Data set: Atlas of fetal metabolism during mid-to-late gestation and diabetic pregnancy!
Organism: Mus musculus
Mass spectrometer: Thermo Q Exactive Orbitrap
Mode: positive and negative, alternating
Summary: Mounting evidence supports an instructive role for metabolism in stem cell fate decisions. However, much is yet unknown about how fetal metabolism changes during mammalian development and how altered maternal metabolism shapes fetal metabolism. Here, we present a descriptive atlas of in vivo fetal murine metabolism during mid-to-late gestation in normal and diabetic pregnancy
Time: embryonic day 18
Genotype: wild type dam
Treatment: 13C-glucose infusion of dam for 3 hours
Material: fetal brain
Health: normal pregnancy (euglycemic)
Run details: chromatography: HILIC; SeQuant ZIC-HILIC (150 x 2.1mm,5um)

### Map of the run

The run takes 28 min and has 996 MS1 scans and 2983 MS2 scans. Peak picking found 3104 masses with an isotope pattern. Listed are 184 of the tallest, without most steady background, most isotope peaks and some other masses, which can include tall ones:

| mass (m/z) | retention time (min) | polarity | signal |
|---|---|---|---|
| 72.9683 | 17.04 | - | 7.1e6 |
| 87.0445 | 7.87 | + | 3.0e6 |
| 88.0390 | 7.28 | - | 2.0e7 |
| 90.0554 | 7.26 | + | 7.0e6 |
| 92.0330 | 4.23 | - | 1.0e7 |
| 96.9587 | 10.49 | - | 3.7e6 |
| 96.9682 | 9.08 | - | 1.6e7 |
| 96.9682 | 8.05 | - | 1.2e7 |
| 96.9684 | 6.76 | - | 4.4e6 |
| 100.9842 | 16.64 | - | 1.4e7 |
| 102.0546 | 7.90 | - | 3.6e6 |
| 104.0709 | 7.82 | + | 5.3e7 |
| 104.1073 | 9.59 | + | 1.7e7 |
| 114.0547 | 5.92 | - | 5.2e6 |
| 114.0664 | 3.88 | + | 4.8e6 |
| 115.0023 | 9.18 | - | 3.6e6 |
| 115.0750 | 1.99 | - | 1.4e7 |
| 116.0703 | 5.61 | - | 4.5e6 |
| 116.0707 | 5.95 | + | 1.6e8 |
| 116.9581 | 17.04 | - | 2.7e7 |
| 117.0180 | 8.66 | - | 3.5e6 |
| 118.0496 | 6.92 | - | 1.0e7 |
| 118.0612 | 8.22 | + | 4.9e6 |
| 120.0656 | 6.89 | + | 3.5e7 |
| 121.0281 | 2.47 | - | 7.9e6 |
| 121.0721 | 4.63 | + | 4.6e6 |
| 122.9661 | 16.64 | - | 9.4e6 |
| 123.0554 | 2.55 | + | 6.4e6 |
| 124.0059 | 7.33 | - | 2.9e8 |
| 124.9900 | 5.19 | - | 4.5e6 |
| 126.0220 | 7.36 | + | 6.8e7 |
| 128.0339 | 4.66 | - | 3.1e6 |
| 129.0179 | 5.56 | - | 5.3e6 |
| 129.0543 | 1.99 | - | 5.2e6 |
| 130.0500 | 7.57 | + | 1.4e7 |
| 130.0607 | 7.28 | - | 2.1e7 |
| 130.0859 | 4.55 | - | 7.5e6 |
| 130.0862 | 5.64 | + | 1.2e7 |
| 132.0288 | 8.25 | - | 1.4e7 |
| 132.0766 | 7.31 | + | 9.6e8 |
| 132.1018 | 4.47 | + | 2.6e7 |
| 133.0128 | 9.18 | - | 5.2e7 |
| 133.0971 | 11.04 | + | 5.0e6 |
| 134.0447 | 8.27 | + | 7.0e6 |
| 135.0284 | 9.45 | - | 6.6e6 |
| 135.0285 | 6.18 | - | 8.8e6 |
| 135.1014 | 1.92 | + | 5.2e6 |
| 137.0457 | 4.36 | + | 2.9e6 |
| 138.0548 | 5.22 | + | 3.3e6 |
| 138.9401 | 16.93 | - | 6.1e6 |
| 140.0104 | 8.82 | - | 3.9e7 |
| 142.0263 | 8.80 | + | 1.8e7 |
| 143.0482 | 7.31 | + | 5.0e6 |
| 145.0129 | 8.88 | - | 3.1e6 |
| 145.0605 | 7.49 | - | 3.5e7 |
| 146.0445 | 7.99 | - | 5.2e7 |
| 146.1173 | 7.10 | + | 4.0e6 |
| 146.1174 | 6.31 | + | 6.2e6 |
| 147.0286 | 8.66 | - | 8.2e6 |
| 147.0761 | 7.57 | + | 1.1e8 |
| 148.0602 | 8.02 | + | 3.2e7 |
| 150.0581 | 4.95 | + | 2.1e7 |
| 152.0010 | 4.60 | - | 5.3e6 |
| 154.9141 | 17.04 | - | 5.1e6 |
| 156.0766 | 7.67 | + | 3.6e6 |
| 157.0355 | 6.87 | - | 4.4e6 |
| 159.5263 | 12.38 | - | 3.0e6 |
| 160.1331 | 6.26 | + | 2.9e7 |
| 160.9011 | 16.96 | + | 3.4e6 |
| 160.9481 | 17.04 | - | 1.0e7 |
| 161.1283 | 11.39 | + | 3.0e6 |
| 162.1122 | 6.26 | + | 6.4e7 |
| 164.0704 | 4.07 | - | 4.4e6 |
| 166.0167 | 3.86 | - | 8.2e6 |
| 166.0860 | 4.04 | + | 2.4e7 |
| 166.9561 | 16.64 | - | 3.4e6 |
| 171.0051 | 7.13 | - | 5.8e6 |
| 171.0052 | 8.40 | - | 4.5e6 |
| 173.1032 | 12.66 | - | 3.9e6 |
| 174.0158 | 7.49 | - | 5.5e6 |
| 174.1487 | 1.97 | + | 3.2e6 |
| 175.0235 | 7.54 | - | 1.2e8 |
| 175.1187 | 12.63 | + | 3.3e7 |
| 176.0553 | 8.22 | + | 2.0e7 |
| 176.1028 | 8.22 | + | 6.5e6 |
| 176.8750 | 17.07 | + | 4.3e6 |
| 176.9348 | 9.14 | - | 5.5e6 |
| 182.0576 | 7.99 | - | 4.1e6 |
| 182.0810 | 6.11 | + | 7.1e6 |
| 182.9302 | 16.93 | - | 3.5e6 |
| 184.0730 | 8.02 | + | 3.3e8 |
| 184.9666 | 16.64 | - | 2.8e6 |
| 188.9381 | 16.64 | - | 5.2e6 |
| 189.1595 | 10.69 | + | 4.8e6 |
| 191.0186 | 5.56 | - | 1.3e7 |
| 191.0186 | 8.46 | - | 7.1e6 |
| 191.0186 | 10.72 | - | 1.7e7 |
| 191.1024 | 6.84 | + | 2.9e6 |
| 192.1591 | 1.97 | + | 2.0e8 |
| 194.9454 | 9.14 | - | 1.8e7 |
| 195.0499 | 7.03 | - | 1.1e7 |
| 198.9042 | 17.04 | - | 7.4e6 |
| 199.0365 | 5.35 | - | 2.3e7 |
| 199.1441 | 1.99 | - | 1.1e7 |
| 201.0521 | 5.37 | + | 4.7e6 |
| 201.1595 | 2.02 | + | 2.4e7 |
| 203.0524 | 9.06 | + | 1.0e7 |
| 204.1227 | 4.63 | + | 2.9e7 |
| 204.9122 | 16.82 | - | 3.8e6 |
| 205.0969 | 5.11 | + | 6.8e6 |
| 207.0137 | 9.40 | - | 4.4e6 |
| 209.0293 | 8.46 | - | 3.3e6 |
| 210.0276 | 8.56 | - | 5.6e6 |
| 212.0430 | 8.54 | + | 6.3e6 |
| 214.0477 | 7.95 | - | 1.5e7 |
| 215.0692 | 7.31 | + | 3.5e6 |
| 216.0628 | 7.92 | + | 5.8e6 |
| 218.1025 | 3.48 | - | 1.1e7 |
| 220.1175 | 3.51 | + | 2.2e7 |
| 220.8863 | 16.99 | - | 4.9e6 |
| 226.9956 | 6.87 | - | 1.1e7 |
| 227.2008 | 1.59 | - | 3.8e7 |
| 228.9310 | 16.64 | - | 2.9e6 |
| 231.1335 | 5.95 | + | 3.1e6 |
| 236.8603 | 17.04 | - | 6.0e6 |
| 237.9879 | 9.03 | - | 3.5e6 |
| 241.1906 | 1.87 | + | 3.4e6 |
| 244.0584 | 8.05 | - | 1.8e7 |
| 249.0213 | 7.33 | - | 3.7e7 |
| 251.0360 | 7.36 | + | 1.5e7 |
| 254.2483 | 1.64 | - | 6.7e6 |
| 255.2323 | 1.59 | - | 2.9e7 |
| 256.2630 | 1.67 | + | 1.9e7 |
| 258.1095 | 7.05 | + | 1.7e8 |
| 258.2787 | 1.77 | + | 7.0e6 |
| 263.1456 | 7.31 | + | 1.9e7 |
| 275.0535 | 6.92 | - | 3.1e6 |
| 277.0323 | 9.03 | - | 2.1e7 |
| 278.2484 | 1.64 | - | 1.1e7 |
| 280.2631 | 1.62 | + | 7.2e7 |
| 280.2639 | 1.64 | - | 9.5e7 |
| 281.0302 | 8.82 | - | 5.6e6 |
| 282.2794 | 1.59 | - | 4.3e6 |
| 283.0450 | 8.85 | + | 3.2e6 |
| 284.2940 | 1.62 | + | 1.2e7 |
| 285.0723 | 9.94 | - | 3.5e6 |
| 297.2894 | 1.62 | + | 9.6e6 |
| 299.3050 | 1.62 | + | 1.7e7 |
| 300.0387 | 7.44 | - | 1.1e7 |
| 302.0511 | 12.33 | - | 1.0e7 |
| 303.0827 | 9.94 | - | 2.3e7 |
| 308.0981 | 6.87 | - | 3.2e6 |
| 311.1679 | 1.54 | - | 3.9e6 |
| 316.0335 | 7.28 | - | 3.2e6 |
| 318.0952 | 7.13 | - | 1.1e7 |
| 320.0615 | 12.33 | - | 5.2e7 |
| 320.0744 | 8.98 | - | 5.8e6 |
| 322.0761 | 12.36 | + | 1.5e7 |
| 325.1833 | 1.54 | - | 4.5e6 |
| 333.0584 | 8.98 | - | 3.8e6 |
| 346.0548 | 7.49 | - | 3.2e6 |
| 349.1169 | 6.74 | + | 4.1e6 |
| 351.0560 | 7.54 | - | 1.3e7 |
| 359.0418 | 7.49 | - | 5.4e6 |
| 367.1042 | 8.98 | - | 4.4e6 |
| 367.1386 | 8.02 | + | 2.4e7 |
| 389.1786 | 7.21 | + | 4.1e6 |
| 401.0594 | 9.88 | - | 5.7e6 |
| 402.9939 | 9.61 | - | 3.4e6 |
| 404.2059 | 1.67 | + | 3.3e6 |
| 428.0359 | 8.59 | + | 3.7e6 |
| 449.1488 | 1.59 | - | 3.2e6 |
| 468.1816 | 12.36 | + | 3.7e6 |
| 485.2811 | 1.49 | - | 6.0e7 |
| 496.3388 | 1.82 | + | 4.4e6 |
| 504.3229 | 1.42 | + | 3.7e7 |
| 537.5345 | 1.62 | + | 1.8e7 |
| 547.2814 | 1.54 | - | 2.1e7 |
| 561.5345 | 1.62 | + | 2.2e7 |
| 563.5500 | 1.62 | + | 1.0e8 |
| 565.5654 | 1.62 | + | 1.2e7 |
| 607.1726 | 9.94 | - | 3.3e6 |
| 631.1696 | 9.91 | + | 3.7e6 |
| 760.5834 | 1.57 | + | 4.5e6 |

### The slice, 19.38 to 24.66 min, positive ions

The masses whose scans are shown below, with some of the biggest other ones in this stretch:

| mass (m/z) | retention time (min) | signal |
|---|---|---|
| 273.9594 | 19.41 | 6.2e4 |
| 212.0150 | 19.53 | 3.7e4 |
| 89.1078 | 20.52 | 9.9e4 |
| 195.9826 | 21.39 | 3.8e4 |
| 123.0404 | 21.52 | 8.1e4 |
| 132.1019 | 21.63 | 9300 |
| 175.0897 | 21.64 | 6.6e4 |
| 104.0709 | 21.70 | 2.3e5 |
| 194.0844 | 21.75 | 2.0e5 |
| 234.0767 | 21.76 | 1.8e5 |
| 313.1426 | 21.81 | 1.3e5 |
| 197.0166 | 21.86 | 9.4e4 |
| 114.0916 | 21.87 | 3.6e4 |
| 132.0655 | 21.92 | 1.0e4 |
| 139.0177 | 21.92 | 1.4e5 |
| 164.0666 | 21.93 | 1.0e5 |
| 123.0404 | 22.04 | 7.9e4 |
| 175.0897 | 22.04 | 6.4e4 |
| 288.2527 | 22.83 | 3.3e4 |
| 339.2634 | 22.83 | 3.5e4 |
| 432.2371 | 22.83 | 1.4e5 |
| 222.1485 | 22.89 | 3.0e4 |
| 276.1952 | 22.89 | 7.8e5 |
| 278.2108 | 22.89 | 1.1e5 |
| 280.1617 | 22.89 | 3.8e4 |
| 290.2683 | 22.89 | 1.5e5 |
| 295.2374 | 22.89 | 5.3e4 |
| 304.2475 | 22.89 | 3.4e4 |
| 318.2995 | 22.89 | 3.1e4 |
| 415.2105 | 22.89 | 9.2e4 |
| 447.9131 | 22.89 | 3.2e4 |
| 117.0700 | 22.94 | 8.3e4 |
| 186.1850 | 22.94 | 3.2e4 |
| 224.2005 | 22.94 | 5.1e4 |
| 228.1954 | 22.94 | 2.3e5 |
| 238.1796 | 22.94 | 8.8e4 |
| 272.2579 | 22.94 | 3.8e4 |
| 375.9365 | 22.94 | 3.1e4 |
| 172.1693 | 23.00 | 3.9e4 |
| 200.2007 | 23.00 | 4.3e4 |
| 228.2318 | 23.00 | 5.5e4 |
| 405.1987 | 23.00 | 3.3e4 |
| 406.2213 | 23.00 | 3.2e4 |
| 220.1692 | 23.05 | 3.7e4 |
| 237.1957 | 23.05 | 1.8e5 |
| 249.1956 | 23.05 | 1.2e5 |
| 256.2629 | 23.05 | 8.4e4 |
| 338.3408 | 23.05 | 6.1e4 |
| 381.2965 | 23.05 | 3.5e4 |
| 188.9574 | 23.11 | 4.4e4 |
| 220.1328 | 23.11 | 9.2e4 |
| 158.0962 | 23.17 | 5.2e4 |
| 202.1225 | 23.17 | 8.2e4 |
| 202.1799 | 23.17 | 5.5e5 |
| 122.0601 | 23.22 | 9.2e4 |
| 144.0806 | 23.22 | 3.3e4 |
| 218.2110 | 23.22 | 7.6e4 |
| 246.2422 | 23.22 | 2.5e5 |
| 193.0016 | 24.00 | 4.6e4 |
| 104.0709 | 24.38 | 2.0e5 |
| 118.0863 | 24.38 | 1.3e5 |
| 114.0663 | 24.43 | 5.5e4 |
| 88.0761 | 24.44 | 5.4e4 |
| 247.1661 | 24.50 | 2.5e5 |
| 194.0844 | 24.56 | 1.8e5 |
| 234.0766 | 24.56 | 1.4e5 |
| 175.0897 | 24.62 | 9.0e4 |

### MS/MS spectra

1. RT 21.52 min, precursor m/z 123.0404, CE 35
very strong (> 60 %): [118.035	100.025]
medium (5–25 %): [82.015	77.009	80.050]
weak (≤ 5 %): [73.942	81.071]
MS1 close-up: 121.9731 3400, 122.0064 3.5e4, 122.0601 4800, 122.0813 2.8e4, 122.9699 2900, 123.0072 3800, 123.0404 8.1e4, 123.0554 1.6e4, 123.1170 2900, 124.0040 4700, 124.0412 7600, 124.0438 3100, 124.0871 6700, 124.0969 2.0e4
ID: Reads as magnesium adduct ion (MgC4H7N2O+). (p = 0.92)

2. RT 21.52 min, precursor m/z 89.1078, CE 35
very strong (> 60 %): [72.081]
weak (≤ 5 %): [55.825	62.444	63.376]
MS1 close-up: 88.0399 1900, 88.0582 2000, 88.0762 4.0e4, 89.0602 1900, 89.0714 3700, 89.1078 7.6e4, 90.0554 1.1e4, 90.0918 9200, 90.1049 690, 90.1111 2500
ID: [M+H]+ of C4H12N2, probably Putrescine, NCCCCN. (p = 0.83). Class: Organonitrogen compounds. This scan alone may not settle the call.
Fragment ions: 72.081 = C4H10N+ (loss of NH3)
Possible structures for C4H12N2 [M+H]+ (probability): 0.83 Putrescine, NCCCCN; 0.17 other

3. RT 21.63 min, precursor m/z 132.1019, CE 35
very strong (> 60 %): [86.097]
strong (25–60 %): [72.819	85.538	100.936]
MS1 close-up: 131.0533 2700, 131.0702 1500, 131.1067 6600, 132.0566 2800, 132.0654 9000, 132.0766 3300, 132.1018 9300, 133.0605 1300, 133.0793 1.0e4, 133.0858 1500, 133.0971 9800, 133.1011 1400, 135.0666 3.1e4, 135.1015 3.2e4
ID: Ion C6H14NO2+, likely [M+H]+ of C6H13NO2; structure open. (p = 0.93) Class: Carboxylic acids and derivatives. This scan alone may not settle the call. The spectrum may be mixed.
Fragment ions: 86.097 = C5H12N+ (loss of CH2O2)
Possible structures for C6H13NO2 [M+H]+ (probability): 0.45 Leucine, CC(C)CC(N)C(=O)O; 0.06 Isoleucine, CCC(C)C(N)C(=O)O; 0.49 other

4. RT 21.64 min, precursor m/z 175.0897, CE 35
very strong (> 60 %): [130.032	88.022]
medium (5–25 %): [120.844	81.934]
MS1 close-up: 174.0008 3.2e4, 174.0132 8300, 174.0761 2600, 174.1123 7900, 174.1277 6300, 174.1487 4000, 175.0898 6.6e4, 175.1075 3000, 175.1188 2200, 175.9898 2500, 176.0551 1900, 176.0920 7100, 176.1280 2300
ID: Tentatively N,N-dimethylmorpholine-4-carbothioamide, CN(C)C(=S)N1CCOCC1 (C7H14N2OS, [M+H]+). This scan alone may not settle the call. (p = 0.55).
Fragment ions: 130.032 = C5H8NOS+ (loss of C2H7N); 88.022 = C3H6NS+ (loss of C4H9NO)
Possible structures for C7H14N2OS [M+H]+ (probability): 0.55 N,N-dimethylmorpholine-4-carbothioamide, CN(C)C(=S)N1CCOCC1; 0.45 other

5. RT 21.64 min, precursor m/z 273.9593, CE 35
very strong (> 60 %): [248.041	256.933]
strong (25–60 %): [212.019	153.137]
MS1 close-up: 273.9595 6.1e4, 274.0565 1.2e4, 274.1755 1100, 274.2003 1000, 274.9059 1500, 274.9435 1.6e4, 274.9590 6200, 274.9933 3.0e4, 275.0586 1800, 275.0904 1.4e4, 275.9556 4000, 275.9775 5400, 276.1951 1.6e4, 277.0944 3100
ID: Best ion formula, uncertain: C5H6ClN5NaOS2+. This scan alone may not settle the call. Some main peaks are unassigned, so the spectrum may be mixed.

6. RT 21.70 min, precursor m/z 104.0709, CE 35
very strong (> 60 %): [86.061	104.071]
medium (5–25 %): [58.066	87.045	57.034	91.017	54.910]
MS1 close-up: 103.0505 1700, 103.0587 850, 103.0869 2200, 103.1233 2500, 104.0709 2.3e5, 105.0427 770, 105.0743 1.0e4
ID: Tentatively 3-aminoisobutanoic acid, CC(CN)C(=O)O (C4H9NO2, [M+H]+). (p = 0.61).
Fragment ions: 104.071 = C4H10NO2+ (precursor); 87.045 = C4H7O2+ (loss of NH3); 86.061 = C4H8NO+ (loss of H2O); 58.066 = C3H8N+ (loss of CH2O2); 57.034 = C3H5O+ (loss of CH5NO)
Possible structures for C4H9NO2 [M+H]+ (probability): 0.61 3-aminoisobutanoic acid, CC(CN)C(=O)O; 0.39 other

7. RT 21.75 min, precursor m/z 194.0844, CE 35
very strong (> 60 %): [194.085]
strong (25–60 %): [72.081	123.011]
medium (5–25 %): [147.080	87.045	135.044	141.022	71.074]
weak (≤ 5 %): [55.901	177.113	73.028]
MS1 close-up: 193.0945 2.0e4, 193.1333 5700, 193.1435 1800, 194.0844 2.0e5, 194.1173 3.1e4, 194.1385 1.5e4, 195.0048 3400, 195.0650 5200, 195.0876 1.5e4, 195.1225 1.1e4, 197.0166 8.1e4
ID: Best ion formula, uncertain: C7H16NO3S+. (p = 0.77).
Fragment ions: 194.085 = C7H16NO3S+ (precursor); 123.011 = C3H7O3S+ (loss of C4H9N); 87.045 = C4H7O2+; 72.081 = C4H10N+

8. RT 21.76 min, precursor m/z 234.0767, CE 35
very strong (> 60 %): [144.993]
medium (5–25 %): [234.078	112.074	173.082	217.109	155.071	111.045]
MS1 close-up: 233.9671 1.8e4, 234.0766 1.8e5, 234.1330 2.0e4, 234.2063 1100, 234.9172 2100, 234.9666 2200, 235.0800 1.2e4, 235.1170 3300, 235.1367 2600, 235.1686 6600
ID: Tentatively C[N+](C)(CCO)CCCS(=O)(=O)[O-] (C7H17NO4S, [M+Na]+). (p = 0.59). Class: Organic sulfonic acids and derivatives.
Fragment ions: 234.078 = C7H17NNaO4S+ (precursor); 144.993 = C3H6NaO3S+ (loss of C4H11NO); 112.074 = C4H11NNaO+; 111.045 = C6H7O2+
Possible structures for C7H17NO4S [M+Na]+ (probability): 0.59 C[N+](C)(CCO)CCCS(=O)(=O)[O-]; 0.41 other

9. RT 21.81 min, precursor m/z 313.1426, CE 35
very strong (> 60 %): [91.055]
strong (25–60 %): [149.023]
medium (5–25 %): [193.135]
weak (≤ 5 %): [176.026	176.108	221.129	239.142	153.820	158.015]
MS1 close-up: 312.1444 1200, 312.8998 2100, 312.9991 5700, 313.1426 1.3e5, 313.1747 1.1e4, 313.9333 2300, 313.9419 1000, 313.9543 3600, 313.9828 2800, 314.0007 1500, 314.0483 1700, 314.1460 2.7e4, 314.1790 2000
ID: [M+H]+ of C19H20O4; probably Benzyl butyl phthalate, CCCCOC(=O)c1ccccc1C(=O)OCc1ccccc1 or a near isomer. (p = 0.86). Class: Benzene and substituted derivatives.
Fragment ions: 149.023 = C8H5O3+; 91.055 = C7H7+

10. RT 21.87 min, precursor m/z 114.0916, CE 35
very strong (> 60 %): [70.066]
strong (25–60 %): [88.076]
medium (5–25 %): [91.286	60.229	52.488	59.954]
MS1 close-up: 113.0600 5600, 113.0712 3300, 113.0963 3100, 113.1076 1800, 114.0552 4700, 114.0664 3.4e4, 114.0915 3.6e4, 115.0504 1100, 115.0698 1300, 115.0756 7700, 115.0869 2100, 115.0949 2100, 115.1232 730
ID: Ion formula C6H12NO+; adduct and structure open. (p = 0.92) The spectrum may be mixed.
Fragment ions: 88.076 = C4H10NO+ (loss of C2H2); 70.066 = C4H8N+ (loss of C2H4O)
Possible structures for C6H11NO [M+H]+ (probability): 0.26 2,4,5-trimethyl-2,5-dihydro-1,3-oxazole, CC1=NC(C)OC1C; 0.74 other

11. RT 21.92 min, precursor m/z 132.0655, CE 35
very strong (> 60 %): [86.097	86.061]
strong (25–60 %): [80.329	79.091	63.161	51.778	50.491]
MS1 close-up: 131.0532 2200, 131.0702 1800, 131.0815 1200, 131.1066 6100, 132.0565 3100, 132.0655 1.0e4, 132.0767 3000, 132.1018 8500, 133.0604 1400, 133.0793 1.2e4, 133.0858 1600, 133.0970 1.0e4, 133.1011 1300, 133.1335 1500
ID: Ion C5H10NO3+, likely [M+H]+ of C5H9NO3; structure open. Some main peaks are unassigned, so the spectrum may be mixed. The spectrum may be mixed.

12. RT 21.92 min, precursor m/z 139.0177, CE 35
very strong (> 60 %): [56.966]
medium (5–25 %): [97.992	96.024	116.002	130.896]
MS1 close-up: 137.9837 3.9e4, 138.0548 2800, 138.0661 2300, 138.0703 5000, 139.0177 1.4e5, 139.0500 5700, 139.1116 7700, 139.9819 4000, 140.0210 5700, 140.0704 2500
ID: Reads as calcium adduct ion (CaC4H7N2O+). This scan alone may not settle the call. (p = 0.90)

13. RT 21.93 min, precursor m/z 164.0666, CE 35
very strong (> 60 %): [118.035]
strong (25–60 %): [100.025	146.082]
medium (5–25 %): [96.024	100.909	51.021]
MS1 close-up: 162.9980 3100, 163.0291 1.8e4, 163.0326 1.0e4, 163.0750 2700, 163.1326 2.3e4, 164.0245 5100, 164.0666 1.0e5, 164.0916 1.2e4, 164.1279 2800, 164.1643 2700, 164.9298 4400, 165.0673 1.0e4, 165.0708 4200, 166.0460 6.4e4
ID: Reads as magnesium adduct ion (MgC6H10N3O+). (p = 0.65)

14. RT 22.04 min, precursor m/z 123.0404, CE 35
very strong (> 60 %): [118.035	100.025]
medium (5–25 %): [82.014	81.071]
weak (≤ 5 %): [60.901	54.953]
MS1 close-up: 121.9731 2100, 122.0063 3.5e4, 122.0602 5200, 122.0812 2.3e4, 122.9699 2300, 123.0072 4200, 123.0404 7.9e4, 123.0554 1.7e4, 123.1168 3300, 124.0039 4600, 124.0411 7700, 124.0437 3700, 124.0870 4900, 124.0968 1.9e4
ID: Reads as magnesium adduct ion (MgC4H7N2O+). (p = 0.92)

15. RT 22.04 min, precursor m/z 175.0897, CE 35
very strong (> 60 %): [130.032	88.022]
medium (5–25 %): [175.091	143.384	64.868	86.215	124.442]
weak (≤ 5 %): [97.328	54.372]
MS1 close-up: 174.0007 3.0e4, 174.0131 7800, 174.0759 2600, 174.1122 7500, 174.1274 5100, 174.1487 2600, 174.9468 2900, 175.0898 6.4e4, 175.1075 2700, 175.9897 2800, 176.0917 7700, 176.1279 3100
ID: Tentatively N,N-dimethylmorpholine-4-carbothioamide, CN(C)C(=S)N1CCOCC1 (C7H14N2OS, [M+H]+). (p = 0.59).
Fragment ions: 175.091 = C7H15N2OS+ (precursor); 130.032 = C5H8NOS+ (loss of C2H7N); 88.022 = C3H6NS+ (loss of C4H9NO)
Possible structures for C7H14N2OS [M+H]+ (probability): 0.59 N,N-dimethylmorpholine-4-carbothioamide, CN(C)C(=S)N1CCOCC1; 0.41 other

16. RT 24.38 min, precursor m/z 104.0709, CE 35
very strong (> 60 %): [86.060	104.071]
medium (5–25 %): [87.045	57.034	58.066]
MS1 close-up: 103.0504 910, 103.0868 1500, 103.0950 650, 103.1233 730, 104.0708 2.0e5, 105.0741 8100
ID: Tentatively 3-aminoisobutanoic acid, CC(CN)C(=O)O (C4H9NO2, [M+H]+). (p = 0.62).
Fragment ions: 104.071 = C4H10NO2+ (precursor); 87.045 = C4H7O2+ (loss of NH3); 86.060 = C4H8NO+ (loss of H2O); 58.066 = C3H8N+ (loss of CH2O2); 57.034 = C3H5O+ (loss of CH5NO)
Possible structures for C4H9NO2 [M+H]+ (probability): 0.62 3-aminoisobutanoic acid, CC(CN)C(=O)O; 0.38 other

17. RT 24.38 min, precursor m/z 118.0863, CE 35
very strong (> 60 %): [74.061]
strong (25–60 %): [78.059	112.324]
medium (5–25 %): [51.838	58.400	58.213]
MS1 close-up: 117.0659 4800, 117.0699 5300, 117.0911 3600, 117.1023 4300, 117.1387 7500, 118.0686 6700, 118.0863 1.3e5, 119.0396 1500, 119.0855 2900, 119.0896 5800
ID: Ion formula C5H12NO2+; adduct and structure open. This scan alone may not settle the call. Some main peaks are unassigned, so the spectrum may be mixed.

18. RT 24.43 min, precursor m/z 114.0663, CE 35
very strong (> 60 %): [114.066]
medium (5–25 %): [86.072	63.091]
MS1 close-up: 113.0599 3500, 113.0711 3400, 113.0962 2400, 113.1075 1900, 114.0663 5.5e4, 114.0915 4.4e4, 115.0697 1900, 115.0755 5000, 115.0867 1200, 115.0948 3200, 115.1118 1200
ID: Ion C4H8N3O+, likely [M+H]+ of C4H7N3O; structure open. This scan alone may not settle the call. (p = 0.77).
Fragment ions: 114.066 = C4H8N3O+ (precursor); 86.072 = C3H8N3+ (loss of CO)
Possible structures (probability): 0.48 Creatinine, CN1CC(=O)NC1=N as [M+H]+; 0.11 Creatine, CN(CC(=O)O)C(=N)N as [M+H-H2O]+; 0.41 other

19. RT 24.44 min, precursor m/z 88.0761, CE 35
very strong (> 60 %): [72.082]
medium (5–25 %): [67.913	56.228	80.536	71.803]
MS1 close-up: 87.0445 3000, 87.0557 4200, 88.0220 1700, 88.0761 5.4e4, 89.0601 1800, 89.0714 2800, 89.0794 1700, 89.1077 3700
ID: Best ion formula, uncertain: C4H10NO+.

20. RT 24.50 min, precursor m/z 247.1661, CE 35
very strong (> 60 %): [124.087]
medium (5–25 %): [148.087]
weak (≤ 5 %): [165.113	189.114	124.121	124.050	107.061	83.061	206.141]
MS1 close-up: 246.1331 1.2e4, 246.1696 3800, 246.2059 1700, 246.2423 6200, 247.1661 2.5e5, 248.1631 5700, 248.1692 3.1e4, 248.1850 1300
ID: Best ion formula, uncertain: C12H19N6+. (p = 0.74).
Fragment ions: 165.113 = C8H13N4+ (loss of C4H6N2); 148.087 = C8H10N3+ (loss of C4H9N3); 124.087 = C6H10N3+

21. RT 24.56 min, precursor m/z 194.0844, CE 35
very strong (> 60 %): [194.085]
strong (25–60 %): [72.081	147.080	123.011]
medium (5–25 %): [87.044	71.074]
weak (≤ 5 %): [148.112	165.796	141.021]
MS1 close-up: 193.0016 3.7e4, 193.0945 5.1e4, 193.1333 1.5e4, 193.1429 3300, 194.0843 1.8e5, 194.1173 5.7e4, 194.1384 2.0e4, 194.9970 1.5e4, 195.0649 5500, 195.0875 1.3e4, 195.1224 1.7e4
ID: Ion C7H16NO3S+, likely [M+H-H2O]+ of C7H17NO4S; structure open. This scan alone may not settle the call. (p = 0.71).
Fragment ions: 194.085 = C7H16NO3S+ (precursor); 123.011 = C3H7O3S+ (loss of C4H9N); 87.044 = C4H7O2+; 72.081 = C4H10N+
Possible structures for C7H17NO4S [M+H-H2O]+ (probability): 0.32 3-[2-hydroxypropyl(methyl)amino]propane-1-sulfonic acid, CC(O)CN(C)CCCS(=O)(=O)O; 0.68 other

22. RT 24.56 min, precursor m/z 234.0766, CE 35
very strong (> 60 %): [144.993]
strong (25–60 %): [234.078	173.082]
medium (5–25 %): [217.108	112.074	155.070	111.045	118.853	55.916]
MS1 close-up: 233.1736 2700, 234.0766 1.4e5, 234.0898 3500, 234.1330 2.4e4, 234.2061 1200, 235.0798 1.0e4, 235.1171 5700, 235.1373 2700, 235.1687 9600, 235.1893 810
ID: Tentatively C[N+](C)(CCO)CCCS(=O)(=O)[O-] (C7H17NO4S, [M+Na]+). (p = 0.59). Class: Organic sulfonic acids and derivatives.
Fragment ions: 234.078 = C7H17NNaO4S+ (precursor); 144.993 = C3H6NaO3S+ (loss of C4H11NO); 112.074 = C4H11NNaO+; 111.045 = C6H7O2+
Possible structures for C7H17NO4S [M+Na]+ (probability): 0.59 C[N+](C)(CCO)CCCS(=O)(=O)[O-]; 0.41 other

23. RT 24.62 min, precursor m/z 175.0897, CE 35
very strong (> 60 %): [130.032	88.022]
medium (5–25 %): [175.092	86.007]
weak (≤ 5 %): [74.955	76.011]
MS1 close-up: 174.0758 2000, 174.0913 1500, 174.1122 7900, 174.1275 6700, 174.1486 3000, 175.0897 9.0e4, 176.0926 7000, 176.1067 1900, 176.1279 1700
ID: Tentatively N,N-dimethylmorpholine-4-carbothioamide, CN(C)C(=S)N1CCOCC1 (C7H14N2OS, [M+H]+). (p = 0.59).
Fragment ions: 175.092 = C7H15N2OS+ (precursor); 130.032 = C5H8NOS+ (loss of C2H7N); 88.022 = C3H6NS+ (loss of C4H9NO); 86.007 = C3H4NS+ (loss of C4H11NO)
Possible structures for C7H14N2OS [M+H]+ (probability): 0.59 N,N-dimethylmorpholine-4-carbothioamide, CN(C)C(=S)N1CCOCC1; 0.41 other

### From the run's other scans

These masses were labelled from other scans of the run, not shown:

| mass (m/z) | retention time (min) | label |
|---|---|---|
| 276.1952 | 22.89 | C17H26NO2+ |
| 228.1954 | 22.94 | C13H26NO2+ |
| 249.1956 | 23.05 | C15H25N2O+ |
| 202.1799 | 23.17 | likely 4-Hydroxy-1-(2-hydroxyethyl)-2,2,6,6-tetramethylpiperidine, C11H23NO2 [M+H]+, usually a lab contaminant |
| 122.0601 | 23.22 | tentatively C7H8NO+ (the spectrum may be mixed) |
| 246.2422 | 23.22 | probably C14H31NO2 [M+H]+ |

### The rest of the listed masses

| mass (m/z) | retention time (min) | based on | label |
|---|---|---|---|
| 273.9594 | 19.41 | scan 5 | tentatively C5H6ClN5NaOS2+ (the spectrum may be mixed) |
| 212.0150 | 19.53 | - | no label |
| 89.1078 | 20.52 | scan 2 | likely Putrescine, C4H12N2 [M+H]+ |
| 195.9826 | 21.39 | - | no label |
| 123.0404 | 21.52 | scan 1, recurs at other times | probably a magnesium adduct ion (perhaps background, or a peak's tail) |
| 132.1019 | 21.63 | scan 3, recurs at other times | probably C6H13NO2 [M+H]+ (the spectrum may be mixed) (perhaps background, or a peak's tail) |
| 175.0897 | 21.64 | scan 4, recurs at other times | tentatively N,N-dimethylmorpholine-4-carbothioamide, C7H14N2OS [M+H]+ (perhaps background, or a peak's tail) |
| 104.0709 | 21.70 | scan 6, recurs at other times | tentatively 3-aminoisobutanoic acid, C4H9NO2 [M+H]+ (perhaps background, or a peak's tail) |
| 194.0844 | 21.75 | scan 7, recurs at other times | tentatively C7H16NO3S+ (perhaps background, or a peak's tail) |
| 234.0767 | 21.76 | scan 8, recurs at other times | tentatively C[N+](C)(CCO)CCCS(=O)(=O)[O-], C7H17NO4S [M+Na]+, usually a lab contaminant (perhaps background, or a peak's tail) |
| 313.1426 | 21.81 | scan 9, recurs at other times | likely Benzyl butyl phthalate or an isomer, C19H20O4 [M+H]+, usually a lab contaminant (perhaps background, or a peak's tail) |
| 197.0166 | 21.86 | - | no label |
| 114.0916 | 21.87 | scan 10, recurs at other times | C6H12NO+ (the spectrum may be mixed) (perhaps background, or a peak's tail) |
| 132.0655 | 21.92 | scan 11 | probably C5H9NO3 [M+H]+ (the spectrum may be mixed) |
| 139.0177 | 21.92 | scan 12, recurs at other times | probably a calcium adduct ion (perhaps background, or a peak's tail) |
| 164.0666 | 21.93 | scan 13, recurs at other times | probably a magnesium adduct ion (perhaps background, or a peak's tail) |
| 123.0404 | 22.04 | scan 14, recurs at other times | probably a magnesium adduct ion (perhaps background, or a peak's tail) |
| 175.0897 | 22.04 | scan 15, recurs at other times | tentatively N,N-dimethylmorpholine-4-carbothioamide, C7H14N2OS [M+H]+ (perhaps background, or a peak's tail) |
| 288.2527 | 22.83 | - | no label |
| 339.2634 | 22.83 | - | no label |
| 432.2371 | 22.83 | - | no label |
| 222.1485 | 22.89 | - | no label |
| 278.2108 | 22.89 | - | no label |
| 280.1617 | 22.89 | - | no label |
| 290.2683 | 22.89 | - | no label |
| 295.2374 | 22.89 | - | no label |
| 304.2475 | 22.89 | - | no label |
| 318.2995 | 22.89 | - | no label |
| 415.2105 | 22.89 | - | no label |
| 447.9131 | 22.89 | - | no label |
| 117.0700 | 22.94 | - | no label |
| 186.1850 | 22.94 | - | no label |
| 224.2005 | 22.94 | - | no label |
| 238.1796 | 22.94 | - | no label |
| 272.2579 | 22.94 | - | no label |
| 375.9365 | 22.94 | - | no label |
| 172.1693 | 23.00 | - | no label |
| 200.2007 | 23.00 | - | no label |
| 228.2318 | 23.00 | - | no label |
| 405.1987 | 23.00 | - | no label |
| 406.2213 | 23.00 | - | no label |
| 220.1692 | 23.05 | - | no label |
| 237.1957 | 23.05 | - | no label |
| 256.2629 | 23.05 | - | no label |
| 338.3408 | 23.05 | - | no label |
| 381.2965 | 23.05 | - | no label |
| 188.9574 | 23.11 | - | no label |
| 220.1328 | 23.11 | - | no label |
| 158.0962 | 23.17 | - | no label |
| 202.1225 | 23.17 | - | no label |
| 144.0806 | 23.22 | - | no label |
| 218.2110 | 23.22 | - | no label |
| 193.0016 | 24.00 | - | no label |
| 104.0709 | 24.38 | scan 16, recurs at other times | tentatively 3-aminoisobutanoic acid, C4H9NO2 [M+H]+ (perhaps background, or a peak's tail) |
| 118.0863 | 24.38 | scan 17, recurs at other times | probably C5H12NO2+ (the spectrum may be mixed) (perhaps background, or a peak's tail) |
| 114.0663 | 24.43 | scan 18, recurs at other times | probably C4H7N3O [M+H]+ (perhaps background, or a peak's tail) |
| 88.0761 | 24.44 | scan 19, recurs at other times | tentatively C4H10NO+ (perhaps background, or a peak's tail) |
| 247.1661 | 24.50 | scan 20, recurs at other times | tentatively C12H19N6+ (perhaps background, or a peak's tail) |
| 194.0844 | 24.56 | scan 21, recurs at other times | probably C7H17NO4S [M+H-H2O]+ (perhaps background, or a peak's tail) |
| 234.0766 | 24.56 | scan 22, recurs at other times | tentatively C[N+](C)(CCO)CCCS(=O)(=O)[O-], C7H17NO4S [M+Na]+, usually a lab contaminant (perhaps background, or a peak's tail) |
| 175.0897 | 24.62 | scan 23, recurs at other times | tentatively N,N-dimethylmorpholine-4-carbothioamide, C7H14N2OS [M+H]+ (perhaps background, or a peak's tail) |